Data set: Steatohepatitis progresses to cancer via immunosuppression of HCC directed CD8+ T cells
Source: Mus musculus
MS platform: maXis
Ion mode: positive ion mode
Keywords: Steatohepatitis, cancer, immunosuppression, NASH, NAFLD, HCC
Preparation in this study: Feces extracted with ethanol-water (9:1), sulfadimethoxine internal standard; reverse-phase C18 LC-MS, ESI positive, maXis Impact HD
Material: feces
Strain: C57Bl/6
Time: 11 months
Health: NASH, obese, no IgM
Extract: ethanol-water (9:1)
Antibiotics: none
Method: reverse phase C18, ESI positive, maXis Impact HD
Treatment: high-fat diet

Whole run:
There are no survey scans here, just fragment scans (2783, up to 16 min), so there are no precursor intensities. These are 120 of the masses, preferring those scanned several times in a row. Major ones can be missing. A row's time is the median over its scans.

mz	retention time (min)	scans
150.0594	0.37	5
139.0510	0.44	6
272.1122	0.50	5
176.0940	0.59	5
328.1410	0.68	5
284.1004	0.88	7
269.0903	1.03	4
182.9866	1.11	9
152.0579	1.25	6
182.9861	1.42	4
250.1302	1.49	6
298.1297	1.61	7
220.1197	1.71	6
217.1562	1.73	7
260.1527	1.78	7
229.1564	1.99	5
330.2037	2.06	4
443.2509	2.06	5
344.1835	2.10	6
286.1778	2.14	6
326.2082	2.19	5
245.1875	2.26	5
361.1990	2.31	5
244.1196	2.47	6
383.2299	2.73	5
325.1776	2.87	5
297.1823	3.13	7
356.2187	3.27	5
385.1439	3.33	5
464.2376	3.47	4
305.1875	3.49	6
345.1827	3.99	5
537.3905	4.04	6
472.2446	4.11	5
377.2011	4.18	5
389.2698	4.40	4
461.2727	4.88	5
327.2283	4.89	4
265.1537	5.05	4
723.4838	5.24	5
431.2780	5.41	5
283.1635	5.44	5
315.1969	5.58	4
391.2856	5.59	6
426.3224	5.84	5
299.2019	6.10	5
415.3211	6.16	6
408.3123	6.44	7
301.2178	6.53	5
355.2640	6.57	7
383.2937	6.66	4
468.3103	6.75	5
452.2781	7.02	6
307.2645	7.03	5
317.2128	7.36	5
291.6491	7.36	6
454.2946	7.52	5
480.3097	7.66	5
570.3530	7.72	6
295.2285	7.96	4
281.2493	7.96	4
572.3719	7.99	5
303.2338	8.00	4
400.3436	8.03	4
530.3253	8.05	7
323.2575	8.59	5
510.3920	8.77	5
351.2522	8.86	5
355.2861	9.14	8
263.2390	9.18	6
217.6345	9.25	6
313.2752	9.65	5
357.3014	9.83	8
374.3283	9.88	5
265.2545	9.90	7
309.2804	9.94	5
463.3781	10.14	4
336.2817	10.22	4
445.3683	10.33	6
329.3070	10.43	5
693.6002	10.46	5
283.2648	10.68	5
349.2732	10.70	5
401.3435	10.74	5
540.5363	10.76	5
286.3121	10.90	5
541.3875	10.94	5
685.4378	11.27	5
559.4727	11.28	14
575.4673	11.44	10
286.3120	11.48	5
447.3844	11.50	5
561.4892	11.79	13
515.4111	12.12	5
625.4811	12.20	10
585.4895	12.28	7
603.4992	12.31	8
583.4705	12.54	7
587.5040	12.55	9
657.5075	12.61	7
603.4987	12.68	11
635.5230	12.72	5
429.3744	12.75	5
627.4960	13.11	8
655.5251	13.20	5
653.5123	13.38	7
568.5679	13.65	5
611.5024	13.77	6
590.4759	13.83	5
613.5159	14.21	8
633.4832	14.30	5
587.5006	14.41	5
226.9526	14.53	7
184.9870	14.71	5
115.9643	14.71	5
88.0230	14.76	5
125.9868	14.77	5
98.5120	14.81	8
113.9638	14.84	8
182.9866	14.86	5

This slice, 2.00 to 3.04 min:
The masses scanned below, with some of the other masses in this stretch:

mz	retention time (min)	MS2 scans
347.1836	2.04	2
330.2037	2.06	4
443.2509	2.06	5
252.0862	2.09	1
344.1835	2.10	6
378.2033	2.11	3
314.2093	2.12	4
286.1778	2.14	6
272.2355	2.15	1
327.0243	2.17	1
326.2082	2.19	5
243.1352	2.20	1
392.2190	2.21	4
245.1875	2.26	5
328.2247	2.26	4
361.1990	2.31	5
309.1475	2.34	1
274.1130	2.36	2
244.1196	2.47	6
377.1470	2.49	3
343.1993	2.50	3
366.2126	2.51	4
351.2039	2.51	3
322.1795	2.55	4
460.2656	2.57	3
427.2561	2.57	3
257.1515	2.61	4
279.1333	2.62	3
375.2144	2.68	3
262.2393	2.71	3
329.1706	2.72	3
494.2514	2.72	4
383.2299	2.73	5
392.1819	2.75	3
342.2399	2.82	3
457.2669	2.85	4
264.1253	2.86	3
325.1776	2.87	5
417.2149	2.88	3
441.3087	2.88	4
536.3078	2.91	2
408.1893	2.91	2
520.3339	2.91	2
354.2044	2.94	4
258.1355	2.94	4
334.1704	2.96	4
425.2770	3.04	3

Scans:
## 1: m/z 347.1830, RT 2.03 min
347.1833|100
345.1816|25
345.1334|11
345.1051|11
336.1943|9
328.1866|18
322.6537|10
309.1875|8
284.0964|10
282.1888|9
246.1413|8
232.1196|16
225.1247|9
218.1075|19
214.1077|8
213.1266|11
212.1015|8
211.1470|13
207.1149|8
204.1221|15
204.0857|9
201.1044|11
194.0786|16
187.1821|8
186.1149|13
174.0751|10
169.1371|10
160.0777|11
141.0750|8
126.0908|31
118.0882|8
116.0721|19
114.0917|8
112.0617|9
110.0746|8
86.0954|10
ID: Fragments with one fitting formula: 118.0882 C5H12NO2+, 116.0721 C5H10NO2+, 86.0954 C5H12N+. Commonly read as 86.0954 (leucine or isoleucine immonium), though other structures fit.

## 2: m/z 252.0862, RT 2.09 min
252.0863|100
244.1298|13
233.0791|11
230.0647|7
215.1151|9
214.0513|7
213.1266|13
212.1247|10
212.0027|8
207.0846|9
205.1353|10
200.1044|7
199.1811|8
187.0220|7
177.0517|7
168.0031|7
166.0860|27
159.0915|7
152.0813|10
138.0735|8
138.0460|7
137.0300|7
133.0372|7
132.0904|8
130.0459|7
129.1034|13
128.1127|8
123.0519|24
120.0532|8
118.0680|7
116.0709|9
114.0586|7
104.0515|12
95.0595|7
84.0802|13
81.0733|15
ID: Ion formula probably C10H15NNaO5+. This ion alone may not settle the call.

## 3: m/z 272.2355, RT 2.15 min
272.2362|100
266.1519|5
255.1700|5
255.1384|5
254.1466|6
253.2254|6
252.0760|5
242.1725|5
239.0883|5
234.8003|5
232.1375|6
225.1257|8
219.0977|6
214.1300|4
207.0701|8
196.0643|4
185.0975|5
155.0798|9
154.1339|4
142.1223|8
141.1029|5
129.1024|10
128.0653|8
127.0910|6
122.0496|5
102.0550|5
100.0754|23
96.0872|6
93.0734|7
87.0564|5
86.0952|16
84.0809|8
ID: Fragments with one fitting formula: 102.0550 C4H8NO2+, 87.0564 C3H7N2O+, 84.0809 C5H10N+. Commonly read as 84.0809 (lysine or pipecolate immonium), though other structures fit.

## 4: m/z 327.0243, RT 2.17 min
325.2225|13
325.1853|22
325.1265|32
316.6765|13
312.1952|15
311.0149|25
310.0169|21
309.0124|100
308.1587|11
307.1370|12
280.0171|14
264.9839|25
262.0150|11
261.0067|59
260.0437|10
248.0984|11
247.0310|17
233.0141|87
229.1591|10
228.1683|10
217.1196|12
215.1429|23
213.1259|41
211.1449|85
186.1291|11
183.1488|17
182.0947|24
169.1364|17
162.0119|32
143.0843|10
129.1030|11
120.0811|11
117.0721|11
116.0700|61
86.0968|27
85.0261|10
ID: Losses from the precursor: H2O to 309.0124. Fragments with one fitting formula: 120.0811 C8H10N+, 116.0700 C5H10NO2+, 86.0968 C5H12N+. Commonly read as 86.0968 (leucine or isoleucine immonium), though other structures fit.

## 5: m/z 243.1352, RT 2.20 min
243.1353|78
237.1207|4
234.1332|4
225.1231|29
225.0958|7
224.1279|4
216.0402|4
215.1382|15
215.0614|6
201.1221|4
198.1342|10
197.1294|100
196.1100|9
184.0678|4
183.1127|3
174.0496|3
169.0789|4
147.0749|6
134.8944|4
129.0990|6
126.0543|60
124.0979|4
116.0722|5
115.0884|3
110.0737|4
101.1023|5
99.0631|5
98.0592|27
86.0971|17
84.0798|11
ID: The ion is C11H19N2O4+. Class: Carboxylic acids and derivatives.
Peak formulas, by exact mass:
- 84.0798: C5H10N+ loss of C6H9NO4
- 86.0971: C5H12N+ loss of C6H7NO4
- 98.0592: C5H8NO+ loss of C6H11NO3
- 116.0722: C5H10NO2+ loss of C6H9NO2
- 126.0543: C6H8NO2+ loss of C5H11NO2
- 197.1294: C10H17N2O2+ loss of CH2O2
- 215.1382: C10H19N2O3+ loss of CO
- 225.1231: C11H17N2O3+ loss of H2O
- 243.1353: precursor

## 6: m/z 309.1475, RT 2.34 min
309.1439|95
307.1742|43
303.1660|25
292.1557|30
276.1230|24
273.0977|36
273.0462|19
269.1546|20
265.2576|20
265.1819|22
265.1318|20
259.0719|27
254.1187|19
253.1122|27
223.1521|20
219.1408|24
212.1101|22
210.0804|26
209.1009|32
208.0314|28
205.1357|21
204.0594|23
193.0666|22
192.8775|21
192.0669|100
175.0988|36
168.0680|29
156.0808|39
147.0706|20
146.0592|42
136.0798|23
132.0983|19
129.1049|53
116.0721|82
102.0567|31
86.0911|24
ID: Fragments with one fitting formula: 116.0721 C5H10NO2+, 102.0567 C4H8NO2+.

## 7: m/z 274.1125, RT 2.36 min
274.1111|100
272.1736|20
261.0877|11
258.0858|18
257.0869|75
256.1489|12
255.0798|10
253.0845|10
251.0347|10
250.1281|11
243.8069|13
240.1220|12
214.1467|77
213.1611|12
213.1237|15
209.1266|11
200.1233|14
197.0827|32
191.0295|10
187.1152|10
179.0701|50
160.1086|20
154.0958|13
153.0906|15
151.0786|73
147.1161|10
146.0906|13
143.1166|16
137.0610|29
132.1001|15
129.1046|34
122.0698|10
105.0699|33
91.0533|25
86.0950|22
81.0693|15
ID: Ion formula probably C12H20NO4S+. This scan alone may not settle the call.
Peak formulas, by exact mass:
- 81.0693: C6H9+ loss of C6H11NO4S
- 91.0533: C7H7+ loss of C5H13NO4S
- 105.0699: C8H9+ loss of C4H11NO4S
- 137.0610: C8H9O2+ loss of C4H11NO2S
- 147.1161: C11H15+ loss of CH5NO4S
- 151.0786: C6H15O2S+ loss of C6H5NO2
- 153.0906: C9H13O2+ loss of C3H7NO2S
- 179.0701: C10H11O3+
- 187.1152: C10H19OS+ loss of C2HNO3
- 197.0827: C10H13O4+ loss of C2H7NS
- 240.1220: C12H18NO4+ loss of H2S
- 257.0869: C12H17O4S+ loss of NH3
- 274.1111: precursor

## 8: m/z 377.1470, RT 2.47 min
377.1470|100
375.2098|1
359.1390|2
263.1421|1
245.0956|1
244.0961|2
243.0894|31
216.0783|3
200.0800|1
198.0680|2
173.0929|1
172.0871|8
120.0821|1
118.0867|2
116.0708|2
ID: Level 3: C17H20N4O6 | [M+H]+ | Riboflavin or isomer | Cc1cc2nc3c(=O)[nH]c(=O)nc-3n(CC(O)C(O)C(O)CO)c2cc1C. (Pteridines and derivatives).
Peak formulas, by exact mass:
- 172.0871: C10H10N3+
- 198.0680: C11H8N3O+ loss of C6H13NO5
- 359.1390: C17H19N4O5+ loss of H2O
- 377.1470: precursor

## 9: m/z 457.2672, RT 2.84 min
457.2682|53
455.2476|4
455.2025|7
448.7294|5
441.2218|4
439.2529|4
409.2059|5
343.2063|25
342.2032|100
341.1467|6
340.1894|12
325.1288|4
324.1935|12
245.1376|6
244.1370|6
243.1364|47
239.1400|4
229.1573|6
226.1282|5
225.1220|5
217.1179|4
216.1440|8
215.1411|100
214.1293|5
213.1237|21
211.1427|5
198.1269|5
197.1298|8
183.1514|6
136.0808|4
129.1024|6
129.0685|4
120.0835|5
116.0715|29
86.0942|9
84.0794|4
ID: Ion C21H37N4O7+, likely [M+H]+ of C21H36N4O7; structure open. Class: Carboxylic acids and derivatives.
Peak formulas, by exact mass:
- 116.0715: C5H10NO2+
- 129.1024: C6H13N2O+
- 183.1514: C10H19N2O+
- 197.1298: C10H17N2O2+
- 198.1269: C14H16N+
- 211.1427: C6H19N4O4+
- 213.1237: C10H17N2O3+
- 215.1411: C10H19N2O3+
- 217.1179: C9H17N2O4+
- 229.1573: C11H21N2O3+
- 239.1400: C12H19N2O3+
- 243.1364: C11H19N2O4+
- 324.1935: C16H26N3O4+ loss of C5H11NO3
- 325.1288: C16H21O7+ loss of C5H16N4
- 340.1894: C16H26N3O5+ loss of C5H11NO2
- 341.1467: C14H21N4O6+ loss of C7H16O
- 342.2032: C16H28N3O5+ loss of C5H9NO2
- 409.2059: C19H29N4O6+
- 439.2529: C21H35N4O6+ loss of H2O
- 457.2682: precursor
Possible structures for C21H36N4O7 [M+H]+ (probability):
- CC(C)CC(NC(=O)C(N)CCC(=O)O)C(=O)NC(C(=O)N1CCCC1C(=O)O)C(C)C (in silico), p=0.07
- CCC(C)C(NC(=O)C(N)CCC(=O)O)C(=O)NC(C(=O)N1CCCC1C(=O)O)C(C)C (in silico), p=0.06
- not listed, p=0.87

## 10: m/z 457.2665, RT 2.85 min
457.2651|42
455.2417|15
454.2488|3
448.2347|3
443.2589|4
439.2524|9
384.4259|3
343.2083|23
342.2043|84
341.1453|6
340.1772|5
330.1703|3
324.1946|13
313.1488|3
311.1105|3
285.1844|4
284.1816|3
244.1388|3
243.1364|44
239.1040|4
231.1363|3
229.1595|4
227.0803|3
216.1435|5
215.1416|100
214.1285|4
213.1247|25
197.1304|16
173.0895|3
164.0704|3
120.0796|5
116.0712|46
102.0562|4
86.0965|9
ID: Ion C21H37N4O7+, likely [M+H]+ of C21H36N4O7; structure open. Class: Carboxylic acids and derivatives.
Peak formulas, by exact mass:
- 86.0965: C5H12N+
- 102.0562: C4H8NO2+
- 116.0712: C5H10NO2+
- 197.1304: C10H17N2O2+
- 213.1247: C10H17N2O3+
- 215.1416: C10H19N2O3+
- 229.1595: C16H21O+
- 239.1040: C11H15N2O4+
- 243.1364: C11H19N2O4+
- 324.1946: C16H26N3O4+ loss of C5H11NO3
- 340.1772: C17H26NO6+ loss of C4H11N3O
- 341.1453: C14H21N4O6+ loss of C7H16O
- 342.2043: C16H28N3O5+ loss of C5H9NO2
- 457.2651: precursor
Possible structures for C21H36N4O7 [M+H]+ (probability):
- CC(C)CC(NC(=O)C(N)CCC(=O)O)C(=O)NC(C(=O)N1CCCC1C(=O)O)C(C)C (in silico), p=0.07
- CCC(C)C(NC(=O)C(N)CCC(=O)O)C(=O)NC(C(=O)N1CCCC1C(=O)O)C(C)C (in silico), p=0.06
- not listed, p=0.87

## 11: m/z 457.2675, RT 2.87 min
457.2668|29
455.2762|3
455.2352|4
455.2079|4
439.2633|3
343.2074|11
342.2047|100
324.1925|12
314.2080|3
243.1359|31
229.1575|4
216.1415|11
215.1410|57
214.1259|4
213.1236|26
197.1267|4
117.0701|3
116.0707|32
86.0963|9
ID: Ion C21H37N4O7+, likely [M+H]+ of C21H36N4O7; structure open. Class: Carboxylic acids and derivatives.
Peak formulas, by exact mass:
- 86.0963: C5H12N+
- 116.0707: C5H10NO2+
- 213.1236: C10H17N2O3+
- 215.1410: C10H19N2O3+
- 243.1359: C11H19N2O4+
- 324.1925: C16H26N3O4+ loss of C5H11NO3
- 342.2047: C16H28N3O5+ loss of C5H9NO2
- 457.2668: precursor
Possible structures for C21H36N4O7 [M+H]+ (probability):
- CC(C)CC(NC(=O)C(N)CCC(=O)O)C(=O)NC(C(=O)N1CCCC1C(=O)O)C(C)C (in silico), p=0.07
- CCC(C)C(NC(=O)C(N)CCC(=O)O)C(=O)NC(C(=O)N1CCCC1C(=O)O)C(C)C (in silico), p=0.06
- not listed, p=0.87

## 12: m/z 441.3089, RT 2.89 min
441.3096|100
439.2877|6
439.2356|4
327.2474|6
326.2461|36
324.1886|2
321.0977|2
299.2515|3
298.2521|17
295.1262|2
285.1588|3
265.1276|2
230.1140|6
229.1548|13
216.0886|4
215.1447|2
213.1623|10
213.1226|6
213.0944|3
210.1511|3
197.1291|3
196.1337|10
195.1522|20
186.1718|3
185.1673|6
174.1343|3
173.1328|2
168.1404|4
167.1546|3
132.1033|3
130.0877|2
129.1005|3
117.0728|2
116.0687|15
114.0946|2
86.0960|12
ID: Ion C22H41N4O5+, likely [M+H]+ of C22H40N4O5; structure open.
Peak formulas, by exact mass:
- 86.0960: C5H12N+
- 130.0877: C6H12NO2+
- 132.1033: C6H14NO2+
- 167.1546: C10H19N2+
- 168.1404: C10H18NO+
- 173.1328: C13H17+
- 185.1673: C10H21N2O+
- 196.1337: C11H18NO2+
- 197.1291: C10H17N2O2+
- 210.1511: C12H20NO2+
- 213.1226: C10H17N2O3+
- 213.1623: C11H21N2O2+
- 215.1447: C15H19O+
- 216.0886: C9H14NO5+
- 229.1548: C11H21N2O3+
- 230.1140: C9H16N3O4+
- 285.1588: C12H21N4O4+ loss of C10H20O
- 299.2515: C20H31N2+
- 326.2461: C17H32N3O3+ loss of C5H9NO2
- 441.3096: precursor

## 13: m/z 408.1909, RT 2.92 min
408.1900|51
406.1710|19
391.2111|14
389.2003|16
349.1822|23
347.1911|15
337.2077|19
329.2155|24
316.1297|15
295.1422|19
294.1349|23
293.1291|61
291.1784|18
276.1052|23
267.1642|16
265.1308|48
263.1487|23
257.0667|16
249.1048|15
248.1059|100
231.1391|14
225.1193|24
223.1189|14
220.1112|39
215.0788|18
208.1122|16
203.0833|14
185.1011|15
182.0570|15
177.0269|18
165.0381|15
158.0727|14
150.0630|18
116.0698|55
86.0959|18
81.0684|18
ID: Fragments with one fitting formula: 116.0698 C5H10NO2+, 86.0959 C5H12N+. Commonly read as 86.0959 (leucine or isoleucine immonium), though other structures fit.

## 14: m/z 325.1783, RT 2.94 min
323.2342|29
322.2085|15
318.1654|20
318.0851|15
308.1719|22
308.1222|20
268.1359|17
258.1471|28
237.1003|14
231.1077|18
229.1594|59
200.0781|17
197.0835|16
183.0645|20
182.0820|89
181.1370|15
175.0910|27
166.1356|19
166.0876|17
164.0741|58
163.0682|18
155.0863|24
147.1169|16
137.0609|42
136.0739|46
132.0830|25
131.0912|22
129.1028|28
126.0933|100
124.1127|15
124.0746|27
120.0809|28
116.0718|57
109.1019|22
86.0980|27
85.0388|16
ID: Ion formula probably C16H25N2O5+. This ion alone may not settle the call.
Peak formulas, by exact mass:
- 85.0388: C3H5N2O+
- 86.0980: C5H12N+
- 109.1019: C8H13+
- 116.0718: C5H10NO2+
- 120.0809: C8H10N+
- 124.1127: C8H14N+
- 126.0933: C7H12NO+ loss of C9H13NO4
- 129.1028: C6H13N2O+ loss of C10H12O4
- 137.0609: C8H9O2+ loss of C8H16N2O3
- 147.1169: C11H15+ loss of C5H10N2O5
- 155.0863: C12H11+
- 166.0876: C9H12NO2+ loss of C7H13NO3
- 182.0820: C9H12NO3+ loss of C7H13NO2
- 183.0645: C9H11O4+ loss of C7H14N2O

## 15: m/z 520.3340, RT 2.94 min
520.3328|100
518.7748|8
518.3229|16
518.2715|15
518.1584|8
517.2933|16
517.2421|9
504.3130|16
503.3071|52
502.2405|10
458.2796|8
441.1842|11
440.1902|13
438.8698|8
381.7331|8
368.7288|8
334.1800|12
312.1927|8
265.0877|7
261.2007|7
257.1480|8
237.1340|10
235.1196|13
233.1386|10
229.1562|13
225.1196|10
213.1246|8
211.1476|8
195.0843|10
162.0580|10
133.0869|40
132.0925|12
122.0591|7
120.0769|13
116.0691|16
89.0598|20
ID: [M+NH4]+ of C22H46O12; a weak lead is undecaethylene glycol, OCCOCCOCCOCCOCCOCCOCCOCCOCCOCCOCCO or something close to it.

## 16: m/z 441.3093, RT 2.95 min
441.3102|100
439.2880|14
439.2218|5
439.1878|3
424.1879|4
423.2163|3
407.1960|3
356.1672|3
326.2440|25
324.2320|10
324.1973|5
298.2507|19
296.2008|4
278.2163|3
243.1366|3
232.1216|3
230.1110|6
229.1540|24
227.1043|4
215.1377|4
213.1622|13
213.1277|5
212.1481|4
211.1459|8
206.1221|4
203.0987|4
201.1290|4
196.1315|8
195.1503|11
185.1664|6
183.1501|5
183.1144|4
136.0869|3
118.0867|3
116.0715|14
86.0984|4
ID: Ion C22H41N4O5+, likely [M+H]+ of C22H40N4O5; structure open.
Peak formulas, by exact mass:
- 116.0715: C5H10NO2+
- 118.0867: C5H12NO2+
- 136.0869: C7H10N3+
- 183.1144: C9H15N2O2+
- 183.1501: C10H19N2O+
- 185.1664: C10H21N2O+
- 195.1503: C11H19N2O+
- 196.1315: C6H18N3O4+
- 201.1290: C14H17O+
- 211.1459: C11H19N2O2+
- 213.1277: C15H17O+
- 213.1622: C11H21N2O2+
- 227.1043: C10H15N2O4+
- 229.1540: C11H21N2O3+
- 243.1366: C11H19N2O4+ loss of C11H22N2O
- 298.2507: C16H32N3O2+ loss of C6H9NO3
- 326.2440: C17H32N3O3+ loss of C5H9NO2
- 441.3102: precursor

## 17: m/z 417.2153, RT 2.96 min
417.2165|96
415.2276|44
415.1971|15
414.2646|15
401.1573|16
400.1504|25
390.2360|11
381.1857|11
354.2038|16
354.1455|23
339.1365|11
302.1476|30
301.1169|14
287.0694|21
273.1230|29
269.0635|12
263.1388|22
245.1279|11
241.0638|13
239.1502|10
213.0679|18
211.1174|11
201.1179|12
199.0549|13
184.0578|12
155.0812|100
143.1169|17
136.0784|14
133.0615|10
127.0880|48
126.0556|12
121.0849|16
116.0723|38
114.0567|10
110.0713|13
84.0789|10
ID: Ion C21H29N4O5+, likely [M+H]+ of C21H28N4O5; structure open. Class: Polypeptides. This scan alone may not settle the call.
Peak formulas, by exact mass:
- 110.0713: C5H8N3+
- 114.0567: C5H8NO2+
- 116.0723: C5H10NO2+
- 126.0556: C6H8NO2+
- 127.0880: C6H11N2O+
- 133.0615: C4H9N2O3+
- 143.1169: C7H15N2O+
- 155.0812: C7H11N2O2+
- 213.0679: C12H9N2O2+
- 239.1502: C11H19N4O2+ loss of C10H10O3
- 245.1279: C14H17N2O2+ loss of C7H12N2O3
- 263.1388: C14H19N2O3+ loss of C7H10N2O2
- 287.0694: C14H11N2O5+ loss of C7H18N2
- 301.1169: C16H17N2O4+ loss of C5H12N2O
- 339.1365: C19H19N2O4+
- 354.1455: C19H20N3O4+
- 417.2165: precursor
Possible structures for C21H28N4O5 [M+H]+ (probability):
- NCC(=O)N1CCCC1C(=O)NC(Cc1ccccc1)C(=O)N1CCCC1C(=O)O (in silico), p=0.13
- not listed, p=0.87

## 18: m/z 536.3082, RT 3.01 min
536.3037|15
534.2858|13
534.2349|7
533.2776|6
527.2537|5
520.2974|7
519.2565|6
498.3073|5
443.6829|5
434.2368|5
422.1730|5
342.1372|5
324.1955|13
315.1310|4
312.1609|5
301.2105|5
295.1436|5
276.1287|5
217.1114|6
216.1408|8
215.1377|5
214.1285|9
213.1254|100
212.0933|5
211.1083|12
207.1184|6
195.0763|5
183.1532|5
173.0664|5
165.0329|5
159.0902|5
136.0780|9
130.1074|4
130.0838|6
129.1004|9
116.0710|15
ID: Ion formula probably C26H42N5O7+. This scan alone may not settle the call.
Peak formulas, by exact mass:
- 116.0710: C5H10NO2+
- 173.0664: C5H9N4O3+
- 195.0763: C9H11N2O3+
- 207.1184: C16H15+
- 211.1083: C10H15N2O3+
- 213.1254: C10H17N2O3+
- 216.1408: C14H18NO+
- 295.1436: C13H19N4O4+
- 301.2105: C15H29N2O4+
- 312.1609: C19H22NO3+
- 315.1310: C12H19N4O6+
- 536.3037: precursor

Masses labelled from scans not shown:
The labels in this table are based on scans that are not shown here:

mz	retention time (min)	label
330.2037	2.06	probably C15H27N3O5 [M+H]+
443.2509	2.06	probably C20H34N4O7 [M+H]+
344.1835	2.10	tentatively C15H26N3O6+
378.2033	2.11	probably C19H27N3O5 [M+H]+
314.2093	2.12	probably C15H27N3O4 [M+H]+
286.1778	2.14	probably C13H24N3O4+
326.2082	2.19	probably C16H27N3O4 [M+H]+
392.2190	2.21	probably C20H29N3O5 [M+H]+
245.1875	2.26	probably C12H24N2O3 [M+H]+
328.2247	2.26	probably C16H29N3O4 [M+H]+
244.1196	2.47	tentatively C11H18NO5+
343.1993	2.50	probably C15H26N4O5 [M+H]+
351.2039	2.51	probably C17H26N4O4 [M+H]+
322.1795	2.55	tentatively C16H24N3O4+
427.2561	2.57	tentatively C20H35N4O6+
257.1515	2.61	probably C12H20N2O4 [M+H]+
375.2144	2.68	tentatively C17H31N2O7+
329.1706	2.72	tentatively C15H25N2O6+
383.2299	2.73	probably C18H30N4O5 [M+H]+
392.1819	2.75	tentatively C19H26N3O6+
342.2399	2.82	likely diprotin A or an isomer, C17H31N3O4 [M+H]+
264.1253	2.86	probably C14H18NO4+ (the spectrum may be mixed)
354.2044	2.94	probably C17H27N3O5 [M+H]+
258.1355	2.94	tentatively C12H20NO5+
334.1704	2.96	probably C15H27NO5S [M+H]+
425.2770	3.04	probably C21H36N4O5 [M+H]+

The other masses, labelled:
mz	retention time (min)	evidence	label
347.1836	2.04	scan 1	no label
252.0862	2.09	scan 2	tentatively C10H15NNaO5+
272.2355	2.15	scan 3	no label
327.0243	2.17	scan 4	no label
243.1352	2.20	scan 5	C11H19N2O4+
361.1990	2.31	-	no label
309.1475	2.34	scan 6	no label
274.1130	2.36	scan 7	tentatively C12H20NO4S+
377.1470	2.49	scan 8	tentatively Riboflavin or an isomer, C17H20N4O6 [M+H]+
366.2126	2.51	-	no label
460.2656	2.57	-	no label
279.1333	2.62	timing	probably [M+Na]+ of the molecule that gives 257.1515 (C12H20N2O4)
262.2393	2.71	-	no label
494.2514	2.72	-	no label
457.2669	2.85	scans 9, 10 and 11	probably C21H36N4O7 [M+H]+
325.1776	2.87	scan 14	tentatively C16H25N2O5+
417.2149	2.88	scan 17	probably C21H28N4O5 [M+H]+
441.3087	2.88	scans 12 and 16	probably C22H40N4O5 [M+H]+
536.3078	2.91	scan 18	tentatively C26H42N5O7+
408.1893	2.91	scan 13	no label
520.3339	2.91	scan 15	tentatively undecaethylene glycol or an isomer, C22H46O12 [M+NH4]+, usually a lab contaminant

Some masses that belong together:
- At 2.61 min, 2 masses probably come from one molecule, C12H20N2O4: 257.1515 [M+H]+ and 279.1333 [M+Na]+.